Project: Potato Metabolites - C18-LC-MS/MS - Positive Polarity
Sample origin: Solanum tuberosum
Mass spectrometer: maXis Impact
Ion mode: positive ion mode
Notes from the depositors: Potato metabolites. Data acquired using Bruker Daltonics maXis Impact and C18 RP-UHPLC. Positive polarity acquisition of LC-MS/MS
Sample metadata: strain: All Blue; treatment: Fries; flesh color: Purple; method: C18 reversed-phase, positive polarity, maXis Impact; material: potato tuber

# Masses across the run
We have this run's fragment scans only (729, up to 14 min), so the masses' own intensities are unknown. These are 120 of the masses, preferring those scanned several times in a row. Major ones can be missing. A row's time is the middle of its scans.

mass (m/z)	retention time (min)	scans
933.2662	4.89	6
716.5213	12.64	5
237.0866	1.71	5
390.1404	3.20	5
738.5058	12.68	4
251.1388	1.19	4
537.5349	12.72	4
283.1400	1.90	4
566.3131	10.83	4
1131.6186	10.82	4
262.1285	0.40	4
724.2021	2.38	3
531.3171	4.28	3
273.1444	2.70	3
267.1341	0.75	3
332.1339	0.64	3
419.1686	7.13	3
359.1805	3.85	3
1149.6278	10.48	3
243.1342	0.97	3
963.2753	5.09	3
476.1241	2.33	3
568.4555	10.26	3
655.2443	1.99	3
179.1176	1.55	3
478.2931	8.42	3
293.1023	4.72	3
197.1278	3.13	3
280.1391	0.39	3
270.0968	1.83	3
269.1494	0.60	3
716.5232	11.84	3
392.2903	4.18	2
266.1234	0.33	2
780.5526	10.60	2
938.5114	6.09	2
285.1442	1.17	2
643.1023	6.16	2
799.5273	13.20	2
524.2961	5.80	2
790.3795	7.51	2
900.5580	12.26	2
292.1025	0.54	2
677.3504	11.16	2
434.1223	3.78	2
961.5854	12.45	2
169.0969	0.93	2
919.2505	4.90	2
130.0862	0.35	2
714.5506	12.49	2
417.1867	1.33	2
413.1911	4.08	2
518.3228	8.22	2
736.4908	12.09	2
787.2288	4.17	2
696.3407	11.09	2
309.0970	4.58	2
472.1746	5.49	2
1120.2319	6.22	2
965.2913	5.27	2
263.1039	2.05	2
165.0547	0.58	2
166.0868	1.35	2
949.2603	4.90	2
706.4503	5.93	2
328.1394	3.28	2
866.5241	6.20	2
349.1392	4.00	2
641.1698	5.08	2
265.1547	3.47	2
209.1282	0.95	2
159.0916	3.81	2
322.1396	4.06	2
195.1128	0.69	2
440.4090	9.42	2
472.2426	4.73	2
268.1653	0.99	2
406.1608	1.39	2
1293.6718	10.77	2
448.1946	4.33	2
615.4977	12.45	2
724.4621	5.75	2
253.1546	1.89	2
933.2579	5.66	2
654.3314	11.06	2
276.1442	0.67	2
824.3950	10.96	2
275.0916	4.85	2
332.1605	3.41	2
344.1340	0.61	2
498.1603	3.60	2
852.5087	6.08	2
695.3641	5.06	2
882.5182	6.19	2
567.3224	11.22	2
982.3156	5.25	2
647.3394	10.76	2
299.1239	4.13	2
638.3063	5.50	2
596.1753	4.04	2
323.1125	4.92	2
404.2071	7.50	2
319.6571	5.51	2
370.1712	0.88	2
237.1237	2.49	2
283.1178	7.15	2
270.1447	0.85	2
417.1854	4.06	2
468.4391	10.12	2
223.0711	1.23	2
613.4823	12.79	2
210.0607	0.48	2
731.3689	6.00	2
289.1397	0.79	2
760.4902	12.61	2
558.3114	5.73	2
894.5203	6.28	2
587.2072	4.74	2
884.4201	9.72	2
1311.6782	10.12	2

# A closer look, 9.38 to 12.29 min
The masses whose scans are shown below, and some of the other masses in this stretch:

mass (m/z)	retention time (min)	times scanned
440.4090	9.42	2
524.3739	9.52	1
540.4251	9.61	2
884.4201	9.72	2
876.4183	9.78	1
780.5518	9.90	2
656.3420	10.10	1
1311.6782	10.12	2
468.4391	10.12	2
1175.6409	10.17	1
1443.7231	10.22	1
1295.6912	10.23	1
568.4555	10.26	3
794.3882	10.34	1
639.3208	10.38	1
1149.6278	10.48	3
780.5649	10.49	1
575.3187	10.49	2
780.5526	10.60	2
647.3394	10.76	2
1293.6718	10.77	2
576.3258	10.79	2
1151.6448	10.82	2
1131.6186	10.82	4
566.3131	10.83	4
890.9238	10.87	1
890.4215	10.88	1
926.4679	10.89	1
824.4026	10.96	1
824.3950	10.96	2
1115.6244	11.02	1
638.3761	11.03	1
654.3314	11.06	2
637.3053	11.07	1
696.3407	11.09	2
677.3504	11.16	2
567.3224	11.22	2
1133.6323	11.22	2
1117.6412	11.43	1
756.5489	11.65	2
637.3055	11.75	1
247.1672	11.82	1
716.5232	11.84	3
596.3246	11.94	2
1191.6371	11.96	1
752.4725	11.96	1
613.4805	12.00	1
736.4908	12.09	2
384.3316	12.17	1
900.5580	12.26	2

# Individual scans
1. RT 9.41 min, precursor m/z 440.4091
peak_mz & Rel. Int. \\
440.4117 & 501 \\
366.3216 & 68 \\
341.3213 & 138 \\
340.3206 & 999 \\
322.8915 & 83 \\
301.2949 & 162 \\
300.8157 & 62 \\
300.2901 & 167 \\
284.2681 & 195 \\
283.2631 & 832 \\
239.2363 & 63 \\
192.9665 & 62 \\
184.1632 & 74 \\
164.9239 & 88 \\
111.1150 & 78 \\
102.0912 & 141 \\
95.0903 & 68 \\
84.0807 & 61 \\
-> Ion C27H54NO3+, likely [M+H]+ of C27H53NO3; structure open. Estimated probability 0.91.
Assigned peaks: 84.0807 = C5H10N+; 102.0912 = C5H12NO+; 239.2363 = C16H31O+; 283.2631 = C18H35O2+; 300.2901 = C18H38NO2+; 340.3206 = C21H42NO2+; 440.4117 = C27H54NO3+ (precursor)
Chance of each structure for C27H53NO3 [M+H]+: CCCCCCCCCCCCCCCC(=O)OCCN1C(C)(C)CC(O)CC1(C)C (in silico) (0.21); none of these (0.79)

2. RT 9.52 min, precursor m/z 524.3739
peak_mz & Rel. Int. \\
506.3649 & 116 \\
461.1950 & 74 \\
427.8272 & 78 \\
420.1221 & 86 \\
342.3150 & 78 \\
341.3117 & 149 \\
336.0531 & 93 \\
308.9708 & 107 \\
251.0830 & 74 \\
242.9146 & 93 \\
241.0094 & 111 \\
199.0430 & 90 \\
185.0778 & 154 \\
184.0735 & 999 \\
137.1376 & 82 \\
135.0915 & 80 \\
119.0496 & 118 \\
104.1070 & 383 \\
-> Lipid: LPC 18:0 (C26H54NO7P, [M+H]+).
Assigned peaks: 104.1070 = C5H14NO+; 119.0496 = C8H7O+; 184.0735 = C5H15NO4P+; 251.0830 = C13H16O3P+; 342.3150 = C24H40N+

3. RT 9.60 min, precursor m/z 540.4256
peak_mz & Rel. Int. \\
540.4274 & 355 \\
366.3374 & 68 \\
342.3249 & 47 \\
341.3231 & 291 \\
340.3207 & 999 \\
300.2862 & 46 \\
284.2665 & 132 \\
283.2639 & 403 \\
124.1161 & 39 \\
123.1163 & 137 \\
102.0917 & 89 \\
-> Ion C31H58NO6+, likely [M+H]+ of C31H57NO6; structure open. Estimated probability 0.81. Class: Fatty Acyls.
Assigned peaks: 102.0917 = C5H12NO+; 123.1163 = C9H15+; 283.2639 = C18H35O2+; 340.3207 = C21H42NO2+; 366.3374 = C23H44NO2+; 540.4274 = C31H58NO6+ (precursor)
Chance of each structure for C31H57NO6 [M+H]+: CCCCCCCCCCCCCCCC(=O)OCCN1C(C)(C)CC(OC(=O)CCC(=O)O)CC1(C)C (in silico) (0.23); none of these (0.77)

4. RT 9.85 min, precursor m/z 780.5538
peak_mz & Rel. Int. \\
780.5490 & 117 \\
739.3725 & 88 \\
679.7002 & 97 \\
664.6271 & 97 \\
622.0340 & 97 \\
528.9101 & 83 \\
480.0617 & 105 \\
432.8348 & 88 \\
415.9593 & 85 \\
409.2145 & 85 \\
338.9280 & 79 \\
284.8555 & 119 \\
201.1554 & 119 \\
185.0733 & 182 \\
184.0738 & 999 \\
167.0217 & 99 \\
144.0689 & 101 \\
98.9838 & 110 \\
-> Fragments are those of a phosphatidylcholine. Mass fits PC 36:5, C44H78NO8P, as [M+H]+.
Assigned peaks: 98.9838 = H4O4P+; 184.0738 = C5H15NO4P+; 780.5490 = C44H79NO8P+ (precursor)

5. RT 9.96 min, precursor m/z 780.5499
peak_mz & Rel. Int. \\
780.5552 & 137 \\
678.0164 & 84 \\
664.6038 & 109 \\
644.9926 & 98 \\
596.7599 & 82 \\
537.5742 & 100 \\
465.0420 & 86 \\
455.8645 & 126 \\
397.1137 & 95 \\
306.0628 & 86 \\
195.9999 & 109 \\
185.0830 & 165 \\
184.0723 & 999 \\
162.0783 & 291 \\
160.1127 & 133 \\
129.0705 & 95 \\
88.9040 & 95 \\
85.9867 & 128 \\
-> Fragments are those of a phosphatidylcholine. Mass fits PC 36:5, C44H78NO8P, as [M+H]+.
Assigned peaks: 85.9867 = C2NO3+; 129.0705 = C10H9+; 160.1127 = C11H14N+; 184.0723 = C5H15NO4P+; 185.0830 = C12H11NO+•; 195.9999 = C4H7NO6P+; 780.5552 = C44H79NO8P+ (precursor)

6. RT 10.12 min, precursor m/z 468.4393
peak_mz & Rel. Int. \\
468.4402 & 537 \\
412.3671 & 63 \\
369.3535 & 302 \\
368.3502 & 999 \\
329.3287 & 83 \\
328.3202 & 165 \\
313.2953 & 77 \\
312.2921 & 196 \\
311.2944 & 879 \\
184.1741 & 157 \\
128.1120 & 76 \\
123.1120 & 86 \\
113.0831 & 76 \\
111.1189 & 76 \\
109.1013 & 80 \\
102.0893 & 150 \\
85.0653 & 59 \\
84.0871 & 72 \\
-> Tentatively CCCCCCCCCCCCCCCCCC(=O)OCCN1C(C)(C)CC(O)CC1(C)C or a related isomer (C29H57NO3, [M+H]+). Estimated probability 0.58.
Assigned peaks: 85.0653 = C5H9O+; 109.1013 = C8H13+; 311.2944 = C20H39O2+; 328.3202 = C20H42NO2+; 368.3502 = C23H46NO2+; 468.4402 = C29H58NO3+ (precursor)

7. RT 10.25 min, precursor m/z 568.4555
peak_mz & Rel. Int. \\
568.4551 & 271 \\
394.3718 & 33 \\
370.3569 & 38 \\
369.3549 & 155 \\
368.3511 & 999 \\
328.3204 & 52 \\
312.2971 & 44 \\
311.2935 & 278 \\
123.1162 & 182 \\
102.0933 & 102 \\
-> Ion C33H62NO6+, likely [M+H]+ of C33H61NO6; structure open. Estimated probability 0.83.
Assigned peaks: 123.1162 = C9H15+; 311.2935 = C20H39O2+; 328.3204 = C20H42NO2+; 368.3511 = C23H46NO2+; 568.4551 = C33H62NO6+ (precursor)
Chance of each structure for C33H61NO6 [M+H]+: CCCCCCCCCCCCCCCCCC(=O)OCCN1C(C)(C)CC(OC(=O)CCC(=O)O)CC1(C)C (in silico) (0.21); none of these (0.79)

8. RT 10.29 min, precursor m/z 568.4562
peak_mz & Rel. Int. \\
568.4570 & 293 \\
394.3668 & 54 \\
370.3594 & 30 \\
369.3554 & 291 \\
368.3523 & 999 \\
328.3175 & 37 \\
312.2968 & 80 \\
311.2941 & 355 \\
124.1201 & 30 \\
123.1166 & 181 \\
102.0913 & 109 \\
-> Ion C33H62NO6+, likely [M+H]+ of C33H61NO6; structure open. Estimated probability 0.85.
Assigned peaks: 102.0913 = C5H12NO+; 123.1166 = C9H15+; 311.2941 = C20H39O2+; 368.3523 = C23H46NO2+; 394.3668 = C25H48NO2+; 568.4570 = C33H62NO6+ (precursor)
Chance of each structure for C33H61NO6 [M+H]+: CCCCCCCCCCCCCCCCCC(=O)OCCN1C(C)(C)CC(OC(=O)CCC(=O)O)CC1(C)C (in silico) (0.21); none of these (0.79)

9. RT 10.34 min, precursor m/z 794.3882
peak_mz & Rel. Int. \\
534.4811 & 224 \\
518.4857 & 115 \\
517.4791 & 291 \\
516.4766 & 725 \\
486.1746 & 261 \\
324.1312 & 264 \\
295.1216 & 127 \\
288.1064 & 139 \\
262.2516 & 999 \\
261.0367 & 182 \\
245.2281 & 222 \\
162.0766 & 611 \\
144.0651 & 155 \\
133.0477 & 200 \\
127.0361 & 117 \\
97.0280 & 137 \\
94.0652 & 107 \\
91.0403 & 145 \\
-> By mass alone: 144.0651 C6H10NO3+, 94.0652 C6H8N+.

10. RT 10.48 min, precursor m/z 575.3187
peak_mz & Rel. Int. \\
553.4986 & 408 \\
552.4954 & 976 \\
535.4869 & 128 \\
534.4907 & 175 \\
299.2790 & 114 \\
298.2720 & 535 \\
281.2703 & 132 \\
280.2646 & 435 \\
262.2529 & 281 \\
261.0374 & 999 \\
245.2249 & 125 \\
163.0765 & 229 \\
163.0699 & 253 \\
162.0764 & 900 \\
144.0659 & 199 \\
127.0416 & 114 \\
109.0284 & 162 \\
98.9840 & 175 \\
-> By mass alone: 144.0659 C6H10NO3+.

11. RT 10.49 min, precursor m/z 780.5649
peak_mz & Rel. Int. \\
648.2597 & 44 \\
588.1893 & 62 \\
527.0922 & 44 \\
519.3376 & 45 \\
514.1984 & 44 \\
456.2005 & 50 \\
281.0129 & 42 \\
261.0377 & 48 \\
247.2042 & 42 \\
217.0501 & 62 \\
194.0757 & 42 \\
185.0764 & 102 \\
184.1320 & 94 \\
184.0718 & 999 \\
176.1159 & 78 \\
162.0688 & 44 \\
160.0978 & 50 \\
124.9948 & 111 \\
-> Tentatively the lipid SM 38:7;O3 (C43H75N2O7P, [M+NH4]+). Estimated probability 0.58.
Assigned peaks: 160.0978 = C7H14NO3+; 184.1320 = C10H18NO2+; 217.0501 = C12H9O4+; 247.2042 = C17H27O+; 519.3376 = C29H48N2O4P+

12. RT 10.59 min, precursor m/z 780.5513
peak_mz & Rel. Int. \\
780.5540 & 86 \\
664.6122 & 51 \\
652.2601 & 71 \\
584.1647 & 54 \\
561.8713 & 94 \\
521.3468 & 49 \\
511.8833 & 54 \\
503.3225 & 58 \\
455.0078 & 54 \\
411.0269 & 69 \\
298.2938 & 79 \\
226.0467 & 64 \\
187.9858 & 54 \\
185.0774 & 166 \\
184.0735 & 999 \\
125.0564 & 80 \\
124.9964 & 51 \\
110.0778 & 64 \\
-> Fragments are those of a phosphatidylcholine. Mass fits PC 36:5, C44H78NO8P, as [M+H]+.
Assigned peaks: 184.0735 = C5H15NO4P+; 226.0467 = C6H13NO6P+; 780.5540 = C44H79NO8P+ (precursor)

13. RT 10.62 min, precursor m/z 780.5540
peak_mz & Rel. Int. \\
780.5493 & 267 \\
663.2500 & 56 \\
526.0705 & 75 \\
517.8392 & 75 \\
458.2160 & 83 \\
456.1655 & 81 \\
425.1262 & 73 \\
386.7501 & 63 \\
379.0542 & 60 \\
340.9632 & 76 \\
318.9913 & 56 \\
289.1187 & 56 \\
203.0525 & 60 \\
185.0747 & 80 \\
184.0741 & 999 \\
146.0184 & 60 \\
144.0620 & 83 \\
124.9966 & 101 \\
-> Level 3: PC 36:5 | C44H78NO8P | [M+H]+.
Assigned peaks: 289.1187 = C13H22O5P+; 780.5493 = C44H79NO8P+ (precursor)

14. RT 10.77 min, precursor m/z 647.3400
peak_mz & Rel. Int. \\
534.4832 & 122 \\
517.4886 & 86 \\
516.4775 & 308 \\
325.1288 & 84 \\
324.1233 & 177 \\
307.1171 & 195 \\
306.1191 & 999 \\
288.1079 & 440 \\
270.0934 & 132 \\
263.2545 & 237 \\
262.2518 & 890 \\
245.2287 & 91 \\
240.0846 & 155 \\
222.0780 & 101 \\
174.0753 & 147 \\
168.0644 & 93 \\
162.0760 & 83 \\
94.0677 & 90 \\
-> Not annotated.

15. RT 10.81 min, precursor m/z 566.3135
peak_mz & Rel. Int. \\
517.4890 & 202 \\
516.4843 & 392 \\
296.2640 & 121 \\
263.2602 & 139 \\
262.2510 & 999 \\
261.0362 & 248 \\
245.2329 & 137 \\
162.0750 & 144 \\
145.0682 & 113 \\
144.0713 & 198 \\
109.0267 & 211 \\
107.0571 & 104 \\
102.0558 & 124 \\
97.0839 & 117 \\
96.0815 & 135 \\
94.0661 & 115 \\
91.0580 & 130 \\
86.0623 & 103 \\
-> By mass alone: 102.0558 C4H8NO2+, 96.0815 C6H10N+, 94.0661 C6H8N+.

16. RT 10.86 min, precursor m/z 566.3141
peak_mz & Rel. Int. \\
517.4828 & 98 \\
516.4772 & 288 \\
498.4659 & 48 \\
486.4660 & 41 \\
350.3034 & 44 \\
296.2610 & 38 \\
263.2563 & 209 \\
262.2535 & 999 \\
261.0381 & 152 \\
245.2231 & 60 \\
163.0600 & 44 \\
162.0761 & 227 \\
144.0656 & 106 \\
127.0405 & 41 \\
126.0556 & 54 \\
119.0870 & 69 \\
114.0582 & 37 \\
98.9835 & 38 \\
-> By mass alone: 144.0656 C6H10NO3+, 126.0556 C6H8NO2+.

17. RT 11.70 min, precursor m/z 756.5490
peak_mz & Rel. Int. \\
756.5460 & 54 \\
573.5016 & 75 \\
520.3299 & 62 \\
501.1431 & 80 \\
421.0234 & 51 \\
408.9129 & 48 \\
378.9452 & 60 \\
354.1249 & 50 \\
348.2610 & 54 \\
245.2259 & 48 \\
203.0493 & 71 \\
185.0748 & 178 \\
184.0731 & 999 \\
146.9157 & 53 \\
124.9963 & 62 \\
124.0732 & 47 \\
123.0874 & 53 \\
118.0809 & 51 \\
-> [M+H]+ of PC 34:3, C42H78NO8P (rule-based lipid annotation). Sum composition; the individual chains are not resolved.
Assigned peaks: 184.0731 = C5H15NO4P+; 245.2259 = C18H29+; 756.5460 = C42H79NO8P+ (precursor)

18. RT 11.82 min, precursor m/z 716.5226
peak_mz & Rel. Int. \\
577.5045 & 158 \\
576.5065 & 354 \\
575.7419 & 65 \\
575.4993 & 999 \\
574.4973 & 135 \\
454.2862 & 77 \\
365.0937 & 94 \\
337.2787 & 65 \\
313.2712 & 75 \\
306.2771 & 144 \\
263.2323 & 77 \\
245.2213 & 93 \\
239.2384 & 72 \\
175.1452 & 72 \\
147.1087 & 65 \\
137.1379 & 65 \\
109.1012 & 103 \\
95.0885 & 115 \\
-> [M+H]+ of PE 34:2, C39H74NO8P (rule-based lipid annotation).
Assigned peaks: 109.1012 = C8H13+; 239.2384 = C16H31O+; 306.2771 = C20H36NO+; 313.2712 = C19H37O3+; 574.4973 = C33H69NO4P+; 575.4993 = C37H67O4+; 576.5065 = C33H71NO4P+

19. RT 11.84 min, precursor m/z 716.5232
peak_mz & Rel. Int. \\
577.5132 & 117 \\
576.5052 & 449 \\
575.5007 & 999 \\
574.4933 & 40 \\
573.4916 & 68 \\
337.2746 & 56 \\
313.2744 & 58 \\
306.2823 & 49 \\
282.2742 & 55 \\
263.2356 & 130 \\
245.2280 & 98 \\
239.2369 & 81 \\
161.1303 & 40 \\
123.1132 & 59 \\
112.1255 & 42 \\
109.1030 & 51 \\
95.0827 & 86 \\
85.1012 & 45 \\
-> Fragments are those of a phosphatidylethanolamine. Mass fits PE 34:2, C39H74NO8P, as [M+H]+.
Assigned peaks: 85.1012 = C6H13+; 239.2369 = C16H31O+; 263.2356 = C18H31O+; 313.2744 = C19H37O3+; 337.2746 = C21H37O3+; 574.4933 = C33H69NO4P+; 575.5007 = C37H67O4+

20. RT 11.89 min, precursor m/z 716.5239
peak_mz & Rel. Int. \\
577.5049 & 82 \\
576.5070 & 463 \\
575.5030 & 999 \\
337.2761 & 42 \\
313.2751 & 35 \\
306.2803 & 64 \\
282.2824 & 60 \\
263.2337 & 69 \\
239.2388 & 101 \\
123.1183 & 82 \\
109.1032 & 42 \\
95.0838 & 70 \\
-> Lipid: PE 34:2 (C39H74NO8P, [M+H]+).
Assigned peaks: 306.2803 = C20H36NO+; 575.5030 = C37H67O4+

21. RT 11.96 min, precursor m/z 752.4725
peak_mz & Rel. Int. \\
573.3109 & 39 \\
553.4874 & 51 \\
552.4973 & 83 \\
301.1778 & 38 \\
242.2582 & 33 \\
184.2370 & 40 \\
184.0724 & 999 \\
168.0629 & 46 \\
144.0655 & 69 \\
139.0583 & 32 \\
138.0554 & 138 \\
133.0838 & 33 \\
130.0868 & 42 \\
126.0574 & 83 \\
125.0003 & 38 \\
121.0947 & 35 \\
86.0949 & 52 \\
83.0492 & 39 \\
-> By mass alone: 144.0655 C6H10NO3+, 138.0554 C7H8NO2+.

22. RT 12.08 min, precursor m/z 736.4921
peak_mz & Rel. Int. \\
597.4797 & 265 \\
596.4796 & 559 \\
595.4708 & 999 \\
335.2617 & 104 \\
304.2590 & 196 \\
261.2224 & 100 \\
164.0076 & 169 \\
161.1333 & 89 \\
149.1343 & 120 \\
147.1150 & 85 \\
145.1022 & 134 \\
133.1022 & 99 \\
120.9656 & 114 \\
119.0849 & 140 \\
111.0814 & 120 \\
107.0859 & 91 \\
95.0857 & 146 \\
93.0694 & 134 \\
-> Fragments are those of a phosphatidylethanolamine. Mass fits PE 36:6, C41H70NO8P, as [M+H]+.
Assigned peaks: 93.0694 = C7H9+; 95.0857 = C7H11+; 107.0859 = C8H11+; 111.0814 = C7H11O+; 119.0849 = C9H11+; 133.1022 = C10H13+; 145.1022 = C11H13+; 161.1333 = C12H17+; 261.2224 = C18H29O+; 335.2617 = C24H33N+•; 595.4708 = C39H63O4+; 596.4796 = C35H67NO4P+

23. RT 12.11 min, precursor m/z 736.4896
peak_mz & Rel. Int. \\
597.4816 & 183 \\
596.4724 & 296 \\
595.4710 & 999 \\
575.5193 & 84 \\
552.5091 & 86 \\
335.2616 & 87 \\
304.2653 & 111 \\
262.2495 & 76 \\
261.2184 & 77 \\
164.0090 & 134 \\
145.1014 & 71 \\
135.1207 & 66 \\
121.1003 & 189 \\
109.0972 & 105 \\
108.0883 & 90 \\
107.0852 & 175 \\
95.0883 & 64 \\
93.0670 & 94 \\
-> PE 36:6, C41H70NO8P, [M+H]+; phosphatidylethanolamine by its class-specific fragments. Sum composition; the individual chains are not resolved.
Assigned peaks: 107.0852 = C8H11+; 121.1003 = C9H13+; 145.1014 = C11H13+; 304.2653 = C20H34NO+; 595.4710 = C39H63O4+

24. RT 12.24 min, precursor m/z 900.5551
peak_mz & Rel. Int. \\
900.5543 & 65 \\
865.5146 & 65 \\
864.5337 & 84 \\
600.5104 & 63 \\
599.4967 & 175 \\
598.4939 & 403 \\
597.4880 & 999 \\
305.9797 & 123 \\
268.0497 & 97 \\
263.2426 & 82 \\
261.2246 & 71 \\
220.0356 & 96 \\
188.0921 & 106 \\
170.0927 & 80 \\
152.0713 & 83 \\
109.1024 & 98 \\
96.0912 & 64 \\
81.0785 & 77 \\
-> Tentative composition C47H83NO13P+. A better scan would help confirm this. Estimated probability 0.81.
Assigned peaks: 152.0713 = C8H10NO2+; 170.0927 = C5H17NO3P+; 188.0921 = C8H14NO4+; 220.0356 = C7H11NO5P+; 600.5104 = C35H71NO4P+; 864.5337 = C47H79NO11P+; 865.5146 = C47H78O12P+; 900.5543 = C47H83NO13P+ (precursor)

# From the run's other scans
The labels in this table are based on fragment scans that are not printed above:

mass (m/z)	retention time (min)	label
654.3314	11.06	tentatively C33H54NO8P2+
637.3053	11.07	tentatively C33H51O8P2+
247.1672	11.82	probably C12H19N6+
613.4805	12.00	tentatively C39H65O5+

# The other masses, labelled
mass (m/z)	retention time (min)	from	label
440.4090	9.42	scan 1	probably C27H53NO3 [M+H]+
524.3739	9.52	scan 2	LPC 18:0, C26H54NO7P [M+H]+
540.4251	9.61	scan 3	probably C31H57NO6 [M+H]+
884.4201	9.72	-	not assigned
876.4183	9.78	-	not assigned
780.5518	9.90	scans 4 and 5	PC 36:5, C44H78NO8P [M+H]+
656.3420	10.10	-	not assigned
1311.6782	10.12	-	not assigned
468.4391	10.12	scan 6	tentatively CCCCCCCCCCCCCCCCCC(=O)OCCN1C(C)(C)CC(O)CC1(C)C or an isomer, C29H57NO3 [M+H]+, usually a lab contaminant
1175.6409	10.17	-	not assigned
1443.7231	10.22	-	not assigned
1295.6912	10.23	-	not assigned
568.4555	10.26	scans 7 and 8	probably C33H61NO6 [M+H]+
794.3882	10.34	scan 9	not assigned
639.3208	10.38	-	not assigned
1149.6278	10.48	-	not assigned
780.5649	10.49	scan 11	tentatively SM 38:7;O3, C43H75N2O7P [M+NH4]+
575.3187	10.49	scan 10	not assigned
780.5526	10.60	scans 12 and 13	PC 36:5, C44H78NO8P [M+H]+
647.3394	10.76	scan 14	not assigned
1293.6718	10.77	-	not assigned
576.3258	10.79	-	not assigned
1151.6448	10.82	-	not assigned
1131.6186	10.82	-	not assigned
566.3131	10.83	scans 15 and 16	not assigned
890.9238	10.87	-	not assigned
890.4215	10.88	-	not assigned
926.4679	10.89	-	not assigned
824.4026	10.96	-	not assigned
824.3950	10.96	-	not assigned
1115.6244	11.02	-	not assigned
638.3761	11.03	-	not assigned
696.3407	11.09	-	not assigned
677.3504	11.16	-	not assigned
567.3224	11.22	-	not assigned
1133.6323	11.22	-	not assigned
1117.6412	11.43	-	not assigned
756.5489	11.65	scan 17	PC 34:3, C42H78NO8P [M+H]+
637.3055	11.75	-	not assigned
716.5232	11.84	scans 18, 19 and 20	PE 34:2, C39H74NO8P [M+H]+
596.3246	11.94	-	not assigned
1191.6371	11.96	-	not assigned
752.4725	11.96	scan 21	not assigned
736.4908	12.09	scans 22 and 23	PE 36:6, C41H70NO8P [M+H]+
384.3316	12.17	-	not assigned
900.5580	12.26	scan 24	tentatively C47H83NO13P+